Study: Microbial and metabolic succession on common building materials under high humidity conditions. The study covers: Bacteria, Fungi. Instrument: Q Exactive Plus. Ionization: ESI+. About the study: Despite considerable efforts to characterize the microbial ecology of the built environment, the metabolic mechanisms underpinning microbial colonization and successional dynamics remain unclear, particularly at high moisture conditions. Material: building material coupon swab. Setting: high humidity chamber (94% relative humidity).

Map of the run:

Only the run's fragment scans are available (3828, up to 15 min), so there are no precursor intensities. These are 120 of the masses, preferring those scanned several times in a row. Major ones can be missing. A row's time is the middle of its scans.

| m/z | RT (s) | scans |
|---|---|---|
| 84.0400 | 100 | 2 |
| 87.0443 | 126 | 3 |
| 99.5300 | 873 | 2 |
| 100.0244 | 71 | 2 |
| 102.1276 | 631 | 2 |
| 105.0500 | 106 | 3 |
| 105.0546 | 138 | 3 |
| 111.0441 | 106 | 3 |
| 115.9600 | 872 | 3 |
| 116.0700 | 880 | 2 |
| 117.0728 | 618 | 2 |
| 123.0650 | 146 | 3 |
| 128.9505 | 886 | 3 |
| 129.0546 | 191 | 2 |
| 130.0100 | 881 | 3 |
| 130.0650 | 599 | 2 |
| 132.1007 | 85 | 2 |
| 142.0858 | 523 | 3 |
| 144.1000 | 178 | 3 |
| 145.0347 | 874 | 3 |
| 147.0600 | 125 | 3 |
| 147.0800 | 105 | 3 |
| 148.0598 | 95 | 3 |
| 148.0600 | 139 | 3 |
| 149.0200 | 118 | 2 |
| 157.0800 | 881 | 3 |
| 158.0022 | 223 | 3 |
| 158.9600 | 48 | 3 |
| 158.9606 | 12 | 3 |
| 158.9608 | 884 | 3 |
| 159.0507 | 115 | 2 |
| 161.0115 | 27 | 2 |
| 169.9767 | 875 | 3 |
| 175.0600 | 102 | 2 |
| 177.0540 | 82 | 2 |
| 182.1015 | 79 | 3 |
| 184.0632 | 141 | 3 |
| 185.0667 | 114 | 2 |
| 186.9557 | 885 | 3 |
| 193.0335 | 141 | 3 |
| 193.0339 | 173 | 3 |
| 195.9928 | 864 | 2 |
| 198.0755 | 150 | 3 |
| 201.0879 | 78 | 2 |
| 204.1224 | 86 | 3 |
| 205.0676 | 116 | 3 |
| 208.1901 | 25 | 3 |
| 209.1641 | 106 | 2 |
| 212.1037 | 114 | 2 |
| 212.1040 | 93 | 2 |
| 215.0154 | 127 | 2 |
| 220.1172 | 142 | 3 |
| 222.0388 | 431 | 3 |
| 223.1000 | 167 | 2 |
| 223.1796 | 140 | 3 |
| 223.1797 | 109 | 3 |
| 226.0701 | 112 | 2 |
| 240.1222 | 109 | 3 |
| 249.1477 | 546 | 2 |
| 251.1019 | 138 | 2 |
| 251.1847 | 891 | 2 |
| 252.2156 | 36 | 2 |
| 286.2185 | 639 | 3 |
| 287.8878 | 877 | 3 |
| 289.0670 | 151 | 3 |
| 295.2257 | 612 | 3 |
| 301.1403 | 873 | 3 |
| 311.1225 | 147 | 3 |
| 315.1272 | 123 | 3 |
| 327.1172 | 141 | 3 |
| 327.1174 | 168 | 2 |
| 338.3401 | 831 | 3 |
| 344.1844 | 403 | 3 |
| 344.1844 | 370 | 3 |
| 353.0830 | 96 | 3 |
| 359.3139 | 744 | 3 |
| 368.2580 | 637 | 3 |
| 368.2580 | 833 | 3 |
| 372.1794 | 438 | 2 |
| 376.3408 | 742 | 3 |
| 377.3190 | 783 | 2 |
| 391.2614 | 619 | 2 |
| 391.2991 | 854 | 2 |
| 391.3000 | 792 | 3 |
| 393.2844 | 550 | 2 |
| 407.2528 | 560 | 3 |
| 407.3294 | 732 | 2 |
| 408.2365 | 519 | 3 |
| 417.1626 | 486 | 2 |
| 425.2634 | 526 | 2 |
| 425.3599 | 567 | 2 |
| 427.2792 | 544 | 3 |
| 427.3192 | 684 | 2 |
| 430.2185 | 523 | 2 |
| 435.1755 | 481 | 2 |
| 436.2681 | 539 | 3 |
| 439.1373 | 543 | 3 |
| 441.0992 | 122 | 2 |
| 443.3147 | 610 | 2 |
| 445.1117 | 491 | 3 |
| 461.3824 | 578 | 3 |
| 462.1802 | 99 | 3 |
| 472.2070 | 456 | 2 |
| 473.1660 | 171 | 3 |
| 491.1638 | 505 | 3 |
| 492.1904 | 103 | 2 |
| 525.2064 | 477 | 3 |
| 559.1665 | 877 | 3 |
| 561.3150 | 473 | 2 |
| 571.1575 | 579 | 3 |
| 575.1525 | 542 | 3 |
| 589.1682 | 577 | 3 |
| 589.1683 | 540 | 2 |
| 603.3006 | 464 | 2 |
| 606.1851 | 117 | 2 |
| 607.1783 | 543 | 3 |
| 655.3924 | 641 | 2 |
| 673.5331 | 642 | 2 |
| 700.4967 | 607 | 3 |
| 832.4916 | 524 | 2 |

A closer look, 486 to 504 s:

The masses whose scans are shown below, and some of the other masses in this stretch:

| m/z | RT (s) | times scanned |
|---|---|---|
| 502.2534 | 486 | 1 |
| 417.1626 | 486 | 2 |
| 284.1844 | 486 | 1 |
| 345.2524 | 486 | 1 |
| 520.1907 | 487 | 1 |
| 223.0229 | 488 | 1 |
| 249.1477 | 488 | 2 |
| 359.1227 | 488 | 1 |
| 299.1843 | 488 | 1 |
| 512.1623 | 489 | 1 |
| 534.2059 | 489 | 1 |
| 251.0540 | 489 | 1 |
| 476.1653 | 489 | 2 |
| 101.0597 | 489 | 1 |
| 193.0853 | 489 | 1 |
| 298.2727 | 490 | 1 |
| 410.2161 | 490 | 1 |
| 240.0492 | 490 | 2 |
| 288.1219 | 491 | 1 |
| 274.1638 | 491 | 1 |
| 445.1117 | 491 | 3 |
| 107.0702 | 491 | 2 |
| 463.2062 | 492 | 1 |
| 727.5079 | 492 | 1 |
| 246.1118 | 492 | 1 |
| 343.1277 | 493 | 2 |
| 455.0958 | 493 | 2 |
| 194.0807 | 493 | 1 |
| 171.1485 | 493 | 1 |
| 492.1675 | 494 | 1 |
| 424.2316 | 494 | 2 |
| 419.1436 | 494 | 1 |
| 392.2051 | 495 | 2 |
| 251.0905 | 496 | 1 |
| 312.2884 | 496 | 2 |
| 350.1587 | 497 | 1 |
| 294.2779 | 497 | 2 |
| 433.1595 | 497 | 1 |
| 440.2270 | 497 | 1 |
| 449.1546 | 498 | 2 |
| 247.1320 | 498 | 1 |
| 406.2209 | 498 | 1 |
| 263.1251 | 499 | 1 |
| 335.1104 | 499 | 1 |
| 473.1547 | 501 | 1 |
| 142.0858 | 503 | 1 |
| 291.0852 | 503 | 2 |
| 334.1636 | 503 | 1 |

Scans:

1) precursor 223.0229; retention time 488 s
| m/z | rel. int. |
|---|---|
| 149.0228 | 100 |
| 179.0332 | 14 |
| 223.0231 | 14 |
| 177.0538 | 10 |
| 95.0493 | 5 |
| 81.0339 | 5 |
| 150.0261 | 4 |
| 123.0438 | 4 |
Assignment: Ion formula C10H7O6+; adduct and structure open.
Fragment ions: m/z 123.0438 C7H7O2+ (C3O4 lost); m/z 149.0228 C8H5O3+ (C2H2O3 lost); m/z 179.0332 C9H7O4+ (CO2 lost); m/z 223.0231 precursor

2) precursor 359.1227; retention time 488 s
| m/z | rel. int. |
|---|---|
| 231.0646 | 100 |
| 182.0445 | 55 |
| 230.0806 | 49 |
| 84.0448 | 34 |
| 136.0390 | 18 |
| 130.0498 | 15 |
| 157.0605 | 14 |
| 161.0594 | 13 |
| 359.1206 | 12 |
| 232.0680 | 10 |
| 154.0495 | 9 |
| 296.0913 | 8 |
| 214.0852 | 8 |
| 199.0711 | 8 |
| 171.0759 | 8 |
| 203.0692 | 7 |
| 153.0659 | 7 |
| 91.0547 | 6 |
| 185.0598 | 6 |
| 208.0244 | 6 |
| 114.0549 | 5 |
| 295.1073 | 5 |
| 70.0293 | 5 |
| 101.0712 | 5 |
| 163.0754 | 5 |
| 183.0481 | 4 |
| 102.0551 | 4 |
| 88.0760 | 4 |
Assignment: Ion C18H19N2O6+, likely [M+H]+ of C18H18N2O6; structure open.
Fragment ions: m/z 70.0293 C3H4NO+; m/z 84.0448 C4H6NO+; m/z 88.0760 C4H10NO+; m/z 91.0547 C7H7+; m/z 101.0712 C4H9N2O+; m/z 102.0551 C4H8NO2+; m/z 114.0549 C5H8NO2+; m/z 130.0498 C5H8NO3+; m/z 136.0390 C7H6NO2+; m/z 153.0659 C7H9N2O2+; m/z 154.0495 C7H8NO3+; m/z 157.0605 C6H9N2O3+; m/z 161.0594 C10H9O2+ (C8H10N2O4 lost); m/z 163.0754 C10H11O2+ (C8H8N2O4 lost); m/z 171.0759 C7H11N2O3+ (C11H8O3 lost); m/z 182.0445 C8H8NO4+ (C10H11NO2 lost); m/z 185.0598 C12H9O2+ (C6H10N2O4 lost); m/z 199.0711 C8H11N2O4+ (C10H8O2 lost); m/z 203.0692 C12H11O3+ (C6H8N2O3 lost); m/z 208.0244 C9H6NO5+ (C9H13NO lost); m/z 214.0852 C13H12NO2+ (C5H7NO4 lost); m/z 230.0806 C13H12NO3+ (C5H7NO3 lost); m/z 231.0646 C13H11O4+ (C5H8N2O2 lost); m/z 295.1073 C17H15N2O3+ (CH2O2 + H2O lost); m/z 296.0913 C17H14NO4+ (CH5NO2 lost); m/z 359.1206 precursor

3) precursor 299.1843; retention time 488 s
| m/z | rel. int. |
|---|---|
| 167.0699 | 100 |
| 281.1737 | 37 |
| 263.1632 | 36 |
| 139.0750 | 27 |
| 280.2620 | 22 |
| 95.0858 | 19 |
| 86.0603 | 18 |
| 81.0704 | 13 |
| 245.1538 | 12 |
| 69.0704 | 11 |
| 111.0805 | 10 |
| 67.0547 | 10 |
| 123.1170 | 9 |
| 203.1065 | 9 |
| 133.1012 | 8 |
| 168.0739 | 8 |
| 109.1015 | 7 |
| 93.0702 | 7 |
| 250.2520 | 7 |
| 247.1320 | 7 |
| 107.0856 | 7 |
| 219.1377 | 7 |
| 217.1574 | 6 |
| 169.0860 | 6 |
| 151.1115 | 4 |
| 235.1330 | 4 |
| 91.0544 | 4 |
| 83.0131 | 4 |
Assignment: Ion C16H27O5+, likely [M+H]+ of C16H26O5; structure open.
Fragment ions: m/z 67.0547 C5H7+; m/z 69.0704 C5H9+; m/z 81.0704 C6H9+; m/z 83.0131 C4H3O2+; m/z 91.0544 C7H7+; m/z 93.0702 C7H9+; m/z 95.0858 C7H11+; m/z 107.0856 C8H11+ (C8H16O5 lost); m/z 109.1015 C8H13+ (C8H14O5 lost); m/z 111.0805 C7H11O+ (C9H16O4 lost); m/z 123.1170 C9H15+ (C7H12O5 lost); m/z 133.1012 C10H13+ (C6H14O5 lost); m/z 139.0750 C8H11O2+ (C8H16O3 lost); m/z 151.1115 C10H15O+ (C6H12O4 lost); m/z 167.0699 C9H11O3+ (C7H16O2 lost); m/z 169.0860 C9H13O3+ (C7H14O2 lost); m/z 203.1065 C13H15O2+; m/z 219.1377 C14H19O2+; m/z 235.1330 C14H19O3+; m/z 245.1538 C16H21O2+ (3 H2O lost); m/z 247.1320 C15H19O3+; m/z 263.1632 C16H23O3+ (2 H2O lost); m/z 281.1737 C16H25O4+ (H2O lost)

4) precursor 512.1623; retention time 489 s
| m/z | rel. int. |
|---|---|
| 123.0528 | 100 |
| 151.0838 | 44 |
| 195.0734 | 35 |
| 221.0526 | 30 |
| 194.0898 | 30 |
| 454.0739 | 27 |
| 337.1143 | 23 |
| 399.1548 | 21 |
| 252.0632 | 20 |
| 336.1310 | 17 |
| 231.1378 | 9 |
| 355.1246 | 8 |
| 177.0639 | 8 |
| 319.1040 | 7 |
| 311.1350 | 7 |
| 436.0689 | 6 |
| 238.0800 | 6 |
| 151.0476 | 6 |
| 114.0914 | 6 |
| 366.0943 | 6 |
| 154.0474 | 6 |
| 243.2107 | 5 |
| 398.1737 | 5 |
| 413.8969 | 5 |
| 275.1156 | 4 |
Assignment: Precursor loses C6H8O6 to 336.1310. Small ions: 114.0914 C6H12NO+.

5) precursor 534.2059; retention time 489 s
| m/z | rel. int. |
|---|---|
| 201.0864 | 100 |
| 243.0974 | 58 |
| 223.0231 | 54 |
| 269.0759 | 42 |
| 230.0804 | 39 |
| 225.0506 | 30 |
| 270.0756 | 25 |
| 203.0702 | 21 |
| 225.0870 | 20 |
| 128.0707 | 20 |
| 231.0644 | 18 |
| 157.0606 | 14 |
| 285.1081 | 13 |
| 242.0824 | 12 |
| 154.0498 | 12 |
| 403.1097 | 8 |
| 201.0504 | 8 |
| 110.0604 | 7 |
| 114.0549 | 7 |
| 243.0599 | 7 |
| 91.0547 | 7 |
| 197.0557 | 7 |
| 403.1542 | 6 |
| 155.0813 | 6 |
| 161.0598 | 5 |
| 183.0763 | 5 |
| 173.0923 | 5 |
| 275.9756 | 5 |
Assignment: Ranked ion formulas (unconfirmed): C25H32N3O10+, score 0.10. Small ions: 157.0606 C6H9N2O3+, 155.0813 C7H11N2O2+, 154.0498 C7H8NO3+, 128.0707 C6H10NO2+, 114.0549 C5H8NO2+, 110.0604 C6H8NO+, 91.0547 C7H7+.

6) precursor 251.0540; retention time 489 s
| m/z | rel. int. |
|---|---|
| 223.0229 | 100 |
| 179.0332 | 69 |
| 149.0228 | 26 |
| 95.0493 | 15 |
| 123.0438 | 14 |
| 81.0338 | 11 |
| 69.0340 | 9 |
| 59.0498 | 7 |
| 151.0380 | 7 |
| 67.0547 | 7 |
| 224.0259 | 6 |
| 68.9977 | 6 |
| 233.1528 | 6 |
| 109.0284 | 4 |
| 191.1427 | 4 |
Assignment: Ion C12H11O6+, likely [M+H]+ of C12H10O6; structure open. Class: Benzopyrans.
Fragment ions: m/z 67.0547 C5H7+ (C7H4O6 lost); m/z 68.9977 C3HO2+ (C9H10O4 lost); m/z 69.0340 C4H5O+ (C8H6O5 lost); m/z 81.0338 C5H5O+ (C7H6O5 lost); m/z 95.0493 C6H7O+ (C6H4O5 lost); m/z 109.0284 C6H5O2+ (C6H6O4 lost); m/z 123.0438 C7H7O2+ (C5H4O4 lost); m/z 149.0228 C8H5O3+ (C4H6O3 lost); m/z 151.0380 C8H7O3+ (C4H4O3 lost); m/z 179.0332 C9H7O4+ (C3H4O2 lost); m/z 223.0229 C10H7O6+ (C2H4 lost)

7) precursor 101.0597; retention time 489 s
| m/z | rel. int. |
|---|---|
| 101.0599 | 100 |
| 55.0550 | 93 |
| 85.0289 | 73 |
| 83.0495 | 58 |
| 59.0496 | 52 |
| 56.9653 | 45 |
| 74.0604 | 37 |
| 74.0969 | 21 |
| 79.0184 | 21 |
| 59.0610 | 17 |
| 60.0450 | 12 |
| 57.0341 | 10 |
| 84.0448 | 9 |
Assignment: Ion C5H9O2+, likely [M+H]+ of C5H8O2; structure open.
Fragment ions: m/z 55.0550 C4H7+ (CH2O2 lost); m/z 57.0341 C3H5O+ (C2H4O lost); m/z 59.0496 C3H7O+ (C2H2O lost); m/z 83.0495 C5H7O+ (H2O lost); m/z 85.0289 C4H5O2+ (CH4 lost); m/z 101.0599 precursor
Possible structures for C5H8O2 [M+H]+ (probability): Acetylacetone, CC(=O)CC(C)=O 0.35; 4-Oxopentanal, CC(=O)CCC=O 0.10; Glutaraldehyde, O=CCCCC=O 0.09; other 0.46

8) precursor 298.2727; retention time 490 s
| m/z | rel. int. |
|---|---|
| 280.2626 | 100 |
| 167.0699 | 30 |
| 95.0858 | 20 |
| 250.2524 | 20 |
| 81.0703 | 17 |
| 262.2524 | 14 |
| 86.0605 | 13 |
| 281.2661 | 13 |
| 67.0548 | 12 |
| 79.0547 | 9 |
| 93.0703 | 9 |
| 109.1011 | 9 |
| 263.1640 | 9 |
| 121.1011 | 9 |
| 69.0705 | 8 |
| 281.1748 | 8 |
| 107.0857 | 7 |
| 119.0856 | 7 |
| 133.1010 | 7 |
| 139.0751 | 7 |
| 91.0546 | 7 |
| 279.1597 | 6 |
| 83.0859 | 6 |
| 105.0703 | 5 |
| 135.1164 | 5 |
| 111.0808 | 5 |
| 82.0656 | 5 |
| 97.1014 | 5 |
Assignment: Ion C18H36NO2+, likely [M+H]+ of C18H35NO2; structure open.
Fragment ions: m/z 67.0548 C5H7+; m/z 69.0705 C5H9+; m/z 79.0547 C6H7+; m/z 81.0703 C6H9+; m/z 82.0656 C5H8N+; m/z 83.0859 C6H11+; m/z 86.0605 C4H8NO+; m/z 91.0546 C7H7+; m/z 93.0703 C7H9+; m/z 95.0858 C7H11+; m/z 97.1014 C7H13+; m/z 105.0703 C8H9+; m/z 107.0857 C8H11+; m/z 109.1011 C8H13+ (C10H23NO2 lost); m/z 111.0808 C7H11O+ (C11H25NO lost); m/z 119.0856 C9H11+; m/z 121.1011 C9H13+; m/z 133.1010 C10H13+; m/z 135.1164 C10H15+; m/z 139.0751 C8H11O2+; m/z 250.2524 C17H32N+ (CH4O2 lost); m/z 262.2524 C18H32N+ (2 H2O lost); m/z 280.2626 C18H34NO+ (H2O lost)

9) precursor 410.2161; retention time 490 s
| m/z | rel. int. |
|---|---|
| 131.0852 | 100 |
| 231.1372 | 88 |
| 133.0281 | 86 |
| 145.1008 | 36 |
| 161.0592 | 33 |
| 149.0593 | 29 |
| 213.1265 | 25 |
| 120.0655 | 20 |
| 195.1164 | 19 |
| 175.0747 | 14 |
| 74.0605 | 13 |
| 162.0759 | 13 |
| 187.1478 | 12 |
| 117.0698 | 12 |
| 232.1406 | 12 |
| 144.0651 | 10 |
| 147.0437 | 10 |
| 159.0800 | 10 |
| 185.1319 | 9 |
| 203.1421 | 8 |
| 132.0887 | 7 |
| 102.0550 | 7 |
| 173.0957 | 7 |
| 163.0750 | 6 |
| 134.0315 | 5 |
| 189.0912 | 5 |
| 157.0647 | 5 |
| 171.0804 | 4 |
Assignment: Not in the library, but it fragments like Berkedrimane B (CC(=O)NC(C(=O)OC1CCC(C)(C)C2CC=C3C(=O)OCC3(O)C12C)C(C)C) offset by +1.9793 = +O -CH2. So [M+H]+ of C21H31NO7. Treat the relationship as a lead only.
Fragment ions: m/z 74.0605 C3H8NO+; m/z 117.0698 C9H9+; m/z 120.0655 C4H10NO3+; m/z 131.0852 C10H11+; m/z 133.0281 C8H5O2+; m/z 144.0651 C6H10NO3+; m/z 145.1008 C11H13+; m/z 147.0437 C9H7O2+; m/z 149.0593 C9H9O2+; m/z 157.0647 C11H9O+; m/z 159.0800 C11H11O+; m/z 161.0592 C10H9O2+; m/z 162.0759 C6H12NO4+; m/z 163.0750 C10H11O2+; m/z 171.0804 C12H11O+; m/z 175.0747 C11H11O2+; m/z 185.1319 C14H17+; m/z 187.1478 C14H19+; m/z 189.0912 C12H13O2+; m/z 195.1164 C15H15+; m/z 203.1421 C14H19O+; m/z 213.1265 C15H17O+ (C6H15NO6 lost); m/z 231.1372 C15H19O2+ (C6H13NO5 lost)

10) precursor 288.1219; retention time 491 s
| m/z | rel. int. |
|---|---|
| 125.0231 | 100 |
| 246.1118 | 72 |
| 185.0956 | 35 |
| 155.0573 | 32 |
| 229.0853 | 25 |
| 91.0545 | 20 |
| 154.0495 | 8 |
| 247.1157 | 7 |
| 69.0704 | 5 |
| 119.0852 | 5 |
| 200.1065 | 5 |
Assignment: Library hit: Pyrophen; C16H17NO4; [M+H]+; COc1cc(C(Cc2ccccc2)NC(C)=O)oc(=O)c1. Belongs to Kavalactones.
Fragment ions: m/z 91.0545 C7H7+ benzyl/tropylium; m/z 125.0231 C6H5O3+ (C10H13NO lost); m/z 154.0495 C7H8NO3+ (C9H10O lost); m/z 155.0573 C7H9NO3+•; m/z 185.0956 C13H13O+ (C3H5NO3 lost); m/z 200.1065 C13H14NO+ (C3H4O3 lost); m/z 229.0853 C14H13O3+ (C2H5NO lost); m/z 246.1118 C14H16NO3+ (C2H2O lost)

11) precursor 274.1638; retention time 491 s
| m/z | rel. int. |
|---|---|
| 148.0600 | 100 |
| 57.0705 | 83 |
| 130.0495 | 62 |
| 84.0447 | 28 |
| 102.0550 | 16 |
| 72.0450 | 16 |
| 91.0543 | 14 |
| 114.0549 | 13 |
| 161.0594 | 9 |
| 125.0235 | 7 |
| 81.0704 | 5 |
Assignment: Ion C13H24NO5+, likely [M+H]+ of C13H23NO5; structure open. Class: Carboxylic acids and derivatives.
Fragment ions: m/z 57.0705 C4H9+; m/z 72.0450 C3H6NO+; m/z 81.0704 C6H9+ (C7H15NO5 lost); m/z 84.0447 C4H6NO+ (C9H18O4 lost); m/z 91.0543 C7H7+; m/z 102.0550 C4H8NO2+ (C9H16O3 lost); m/z 114.0549 C5H8NO2+ (C8H16O3 lost); m/z 125.0235 C6H5O3+; m/z 130.0495 C5H8NO3+ (C8H16O2 lost); m/z 148.0600 C5H10NO4+ (C8H14O lost); m/z 161.0594 C10H9O2+
Possible structures for C13H23NO5 [M+H]+ (probability): Glu-C8:0, CCCCCCCC(=O)NC(CCC(=O)O)C(=O)O 0.10; other 0.90

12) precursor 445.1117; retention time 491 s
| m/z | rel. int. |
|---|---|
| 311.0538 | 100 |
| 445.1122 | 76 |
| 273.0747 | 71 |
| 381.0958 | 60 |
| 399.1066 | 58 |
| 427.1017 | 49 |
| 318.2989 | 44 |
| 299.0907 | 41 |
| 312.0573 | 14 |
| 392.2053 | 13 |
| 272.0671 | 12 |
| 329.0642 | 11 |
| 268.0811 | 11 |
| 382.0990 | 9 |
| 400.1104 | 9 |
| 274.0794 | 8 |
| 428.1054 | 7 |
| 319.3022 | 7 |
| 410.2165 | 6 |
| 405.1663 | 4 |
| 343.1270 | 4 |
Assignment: Ion C22H21O10+, likely [M+H]+ of C22H20O10; structure open.
Fragment ions: m/z 272.0671 C15H12O5+•; m/z 273.0747 C15H13O5+ (C7H8O5 lost); m/z 299.0907 C17H15O5+ (C5H6O5 lost); m/z 311.0538 C17H11O6+ (C5H10O4 lost); m/z 329.0642 C17H13O7+ (C5H8O3 lost); m/z 381.0958 C21H17O7+ (CH2O2 + H2O lost); m/z 399.1066 C21H19O8+ (CH2O2 lost); m/z 427.1017 C22H19O9+ (H2O lost); m/z 445.1122 precursor

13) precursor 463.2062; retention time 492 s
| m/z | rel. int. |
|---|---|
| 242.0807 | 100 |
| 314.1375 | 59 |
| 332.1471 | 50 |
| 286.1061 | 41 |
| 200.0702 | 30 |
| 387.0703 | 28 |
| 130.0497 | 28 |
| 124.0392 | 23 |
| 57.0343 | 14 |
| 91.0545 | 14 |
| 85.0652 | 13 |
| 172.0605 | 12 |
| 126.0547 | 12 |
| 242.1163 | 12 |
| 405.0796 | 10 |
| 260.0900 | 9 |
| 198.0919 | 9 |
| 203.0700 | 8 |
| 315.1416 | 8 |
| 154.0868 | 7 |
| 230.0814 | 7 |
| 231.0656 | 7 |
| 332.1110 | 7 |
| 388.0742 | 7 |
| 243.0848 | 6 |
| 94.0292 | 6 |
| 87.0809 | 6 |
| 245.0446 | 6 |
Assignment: Ranked ion formulas (unconfirmed): C23H31N2O8+, score 0.47. Small ions: 154.0868 C8H12NO2+, 130.0497 C5H8NO3+, 124.0392 C6H6NO2+, 94.0292 C5H4NO+, 91.0545 C7H7+, 87.0809 C5H11O+, 85.0652 C5H9O+, 57.0343 C3H5O+.

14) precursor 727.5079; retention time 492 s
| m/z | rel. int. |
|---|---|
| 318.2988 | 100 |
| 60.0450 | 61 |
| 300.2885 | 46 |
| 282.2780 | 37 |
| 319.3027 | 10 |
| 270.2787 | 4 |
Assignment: Ranked ion formulas (unconfirmed): C39H71N2O10+, score 0.23. Small ions: 60.0450 C2H6NO+.

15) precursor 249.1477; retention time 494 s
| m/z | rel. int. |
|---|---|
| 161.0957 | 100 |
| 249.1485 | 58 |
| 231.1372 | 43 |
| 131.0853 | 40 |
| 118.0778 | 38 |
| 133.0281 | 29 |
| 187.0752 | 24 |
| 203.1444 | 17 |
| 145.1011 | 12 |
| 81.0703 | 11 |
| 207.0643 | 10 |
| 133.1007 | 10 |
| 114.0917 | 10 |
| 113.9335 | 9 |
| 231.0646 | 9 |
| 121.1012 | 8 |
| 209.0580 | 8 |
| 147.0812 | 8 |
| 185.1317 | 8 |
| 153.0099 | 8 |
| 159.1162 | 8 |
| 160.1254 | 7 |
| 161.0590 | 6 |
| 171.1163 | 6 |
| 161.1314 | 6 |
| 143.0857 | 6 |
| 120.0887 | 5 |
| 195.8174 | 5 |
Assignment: Ion formula C15H21O3+; adduct and structure open.
Fragment ions: m/z 81.0703 C6H9+ (C9H12O3 lost); m/z 118.0778 C9H10+•; m/z 121.1012 C9H13+ (C6H8O3 lost); m/z 131.0853 C10H11+ (C5H10O3 lost); m/z 133.0281 C8H5O2+ (C7H16O lost); m/z 133.1007 C10H13+ (C5H8O3 lost); m/z 143.0857 C11H11+ (C4H10O3 lost); m/z 145.1011 C11H13+ (C4H8O3 lost); m/z 147.0812 C10H11O+ (C5H10O2 lost); m/z 159.1162 C12H15+ (C3H6O3 lost); m/z 161.0590 C10H9O2+ (C5H12O lost); m/z 161.0957 C11H13O+ (C4H8O2 lost); m/z 171.1163 C13H15+ (C2H6O3 lost); m/z 185.1317 C14H17+ (CH2O2 + H2O lost); m/z 187.0752 C12H11O2+; m/z 231.1372 C15H19O2+ (H2O lost); m/z 249.1485 precursor

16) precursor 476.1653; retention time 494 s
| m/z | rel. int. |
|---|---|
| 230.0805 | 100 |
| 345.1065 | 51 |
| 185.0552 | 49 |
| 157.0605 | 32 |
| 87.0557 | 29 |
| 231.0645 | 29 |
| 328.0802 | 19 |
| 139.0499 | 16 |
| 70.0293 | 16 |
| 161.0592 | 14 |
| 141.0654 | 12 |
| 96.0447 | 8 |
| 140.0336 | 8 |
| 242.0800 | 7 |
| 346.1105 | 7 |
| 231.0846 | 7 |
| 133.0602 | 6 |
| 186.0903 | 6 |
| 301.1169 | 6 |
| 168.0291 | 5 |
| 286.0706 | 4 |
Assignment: Ranked ion formulas (unconfirmed): C22H26N3O9+, score 0.12. Small ions: 157.0605 C6H9N2O3+, 141.0654 C6H9N2O2+, 140.0336 C6H6NO3+, 139.0499 C6H7N2O2+, 96.0447 C5H6NO+, 87.0557 C3H7N2O+, 70.0293 C3H4NO+.

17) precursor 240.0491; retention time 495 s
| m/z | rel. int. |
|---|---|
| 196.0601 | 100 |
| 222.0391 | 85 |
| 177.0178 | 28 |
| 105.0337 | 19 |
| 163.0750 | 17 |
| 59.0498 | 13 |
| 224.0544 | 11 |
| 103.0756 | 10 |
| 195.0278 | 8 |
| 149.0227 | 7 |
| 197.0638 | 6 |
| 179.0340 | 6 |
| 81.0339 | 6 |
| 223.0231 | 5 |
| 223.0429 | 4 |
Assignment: Ion formula C10H10NO6+; adduct and structure open.
Fragment ions: m/z 81.0339 C5H5O+ (C5H5NO5 lost); m/z 105.0337 C7H5O+ (C3H5NO5 lost); m/z 149.0227 C8H5O3+ (C2H5NO3 lost); m/z 177.0178 C9H5O4+ (CH5NO2 lost); m/z 179.0340 C9H7O4+ (CH3NO2 lost); m/z 195.0278 C9H7O5+ (CH3NO lost); m/z 196.0601 C9H10NO4+ (CO2 lost); m/z 222.0391 C10H8NO5+ (H2O lost); m/z 223.0231 C10H7O6+ (NH3 lost)

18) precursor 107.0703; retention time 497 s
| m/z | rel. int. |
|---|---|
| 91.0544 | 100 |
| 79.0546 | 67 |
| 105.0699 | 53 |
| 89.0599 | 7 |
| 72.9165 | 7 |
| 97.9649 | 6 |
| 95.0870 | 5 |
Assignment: Ion formula C4H11O3+; adduct and structure open. Much of the strong signal is not assigned to this ion.

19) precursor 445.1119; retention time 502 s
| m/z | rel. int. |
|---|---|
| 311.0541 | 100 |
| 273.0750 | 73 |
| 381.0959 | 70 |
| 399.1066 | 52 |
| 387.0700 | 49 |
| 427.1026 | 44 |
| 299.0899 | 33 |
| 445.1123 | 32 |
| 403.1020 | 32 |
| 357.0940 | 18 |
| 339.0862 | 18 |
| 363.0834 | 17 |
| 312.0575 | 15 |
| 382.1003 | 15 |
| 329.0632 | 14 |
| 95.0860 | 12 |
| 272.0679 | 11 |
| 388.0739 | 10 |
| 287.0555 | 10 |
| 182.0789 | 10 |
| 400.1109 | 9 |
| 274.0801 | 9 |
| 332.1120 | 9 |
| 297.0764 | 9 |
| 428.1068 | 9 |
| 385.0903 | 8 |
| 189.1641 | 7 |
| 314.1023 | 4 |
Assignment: Ion C22H21O10+, likely [M+H]+ of C22H20O10; structure open.
Fragment ions: m/z 95.0860 C7H11+; m/z 272.0679 C15H12O5+•; m/z 273.0750 C15H13O5+ (C7H8O5 lost); m/z 287.0555 C15H11O6+ (C7H10O4 lost); m/z 297.0764 C17H13O5+ (C5H8O5 lost); m/z 299.0899 C17H15O5+ (C5H6O5 lost); m/z 311.0541 C17H11O6+ (C5H10O4 lost); m/z 339.0862 C19H15O6+ (C3H6O4 lost); m/z 381.0959 C21H17O7+ (CH2O2 + H2O lost); m/z 385.0903 C20H17O8+ (C2H4O2 lost); m/z 387.0700 C19H15O9+ (C3H6O lost); m/z 399.1066 C21H19O8+ (CH2O2 lost); m/z 403.1020 C20H19O9+ (C2H2O lost); m/z 427.1026 C22H19O9+ (H2O lost); m/z 445.1123 precursor

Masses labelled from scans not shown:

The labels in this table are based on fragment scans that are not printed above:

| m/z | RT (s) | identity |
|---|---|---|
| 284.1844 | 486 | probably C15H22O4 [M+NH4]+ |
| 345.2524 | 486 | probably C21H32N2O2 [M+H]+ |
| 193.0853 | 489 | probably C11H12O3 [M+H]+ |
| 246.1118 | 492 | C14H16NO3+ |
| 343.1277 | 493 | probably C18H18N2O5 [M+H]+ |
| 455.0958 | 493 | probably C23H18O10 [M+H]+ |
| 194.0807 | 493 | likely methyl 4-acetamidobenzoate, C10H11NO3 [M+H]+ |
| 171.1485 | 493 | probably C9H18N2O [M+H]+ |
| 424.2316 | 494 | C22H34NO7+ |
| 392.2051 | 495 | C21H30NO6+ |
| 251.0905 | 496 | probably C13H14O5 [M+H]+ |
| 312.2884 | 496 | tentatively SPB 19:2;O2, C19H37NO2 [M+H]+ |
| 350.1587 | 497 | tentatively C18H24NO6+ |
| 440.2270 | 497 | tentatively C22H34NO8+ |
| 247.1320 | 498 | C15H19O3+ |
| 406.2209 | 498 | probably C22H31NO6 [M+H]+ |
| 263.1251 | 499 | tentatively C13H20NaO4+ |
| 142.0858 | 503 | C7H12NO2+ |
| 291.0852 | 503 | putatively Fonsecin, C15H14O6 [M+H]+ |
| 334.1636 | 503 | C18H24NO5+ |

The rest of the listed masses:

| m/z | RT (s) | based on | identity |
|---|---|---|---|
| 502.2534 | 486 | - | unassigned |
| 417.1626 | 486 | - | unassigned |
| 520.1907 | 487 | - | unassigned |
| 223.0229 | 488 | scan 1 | C10H7O6+ |
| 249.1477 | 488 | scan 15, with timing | probably [M+H-H2O]+ of the molecule that gives 284.1844 (C15H22O4) |
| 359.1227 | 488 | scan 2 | probably C18H18N2O6 [M+H]+ |
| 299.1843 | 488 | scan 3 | probably C16H26O5 [M+H]+ |
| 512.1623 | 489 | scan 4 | unassigned |
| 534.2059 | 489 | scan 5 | unassigned |
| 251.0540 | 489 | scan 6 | probably C12H10O6 [M+H]+ |
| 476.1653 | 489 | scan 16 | unassigned |
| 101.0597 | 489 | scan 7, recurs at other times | probably C5H8O2 [M+H]+ (perhaps background, or a peak's tail) |
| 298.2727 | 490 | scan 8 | probably C18H35NO2 [M+H]+ |
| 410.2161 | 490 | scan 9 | probably C21H31NO7 [M+H]+ |
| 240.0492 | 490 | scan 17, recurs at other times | C10H10NO6+ (perhaps background, or a peak's tail) |
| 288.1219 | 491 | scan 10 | putatively Pyrophen, C16H17NO4 [M+H]+ |
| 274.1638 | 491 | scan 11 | probably C13H23NO5 [M+H]+ |
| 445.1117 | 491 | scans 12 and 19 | probably C22H20O10 [M+H]+ |
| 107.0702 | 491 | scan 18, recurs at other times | probably C4H11O3+ (the spectrum may be mixed) (perhaps background, or a peak's tail) |
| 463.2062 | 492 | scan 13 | unassigned |
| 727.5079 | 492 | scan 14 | unassigned |
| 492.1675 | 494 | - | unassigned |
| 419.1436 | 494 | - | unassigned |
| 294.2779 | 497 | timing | probably [M+H-H2O]+ of the molecule that gives 312.2884 (tentatively SPB 19:2;O2) |
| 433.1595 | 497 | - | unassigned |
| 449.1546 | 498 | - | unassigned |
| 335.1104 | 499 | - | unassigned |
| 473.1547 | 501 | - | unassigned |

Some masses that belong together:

- At 486 s, 2 masses probably come from one molecule, C15H22O4: 284.1844 [M+NH4]+ and 249.1477 [M+H-H2O]+.
- At 496 s, 2 masses probably come from one molecule, tentatively SPB 19:2;O2 (C19H37NO2): 312.2884 [M+H]+ and 294.2779 [M+H-H2O]+.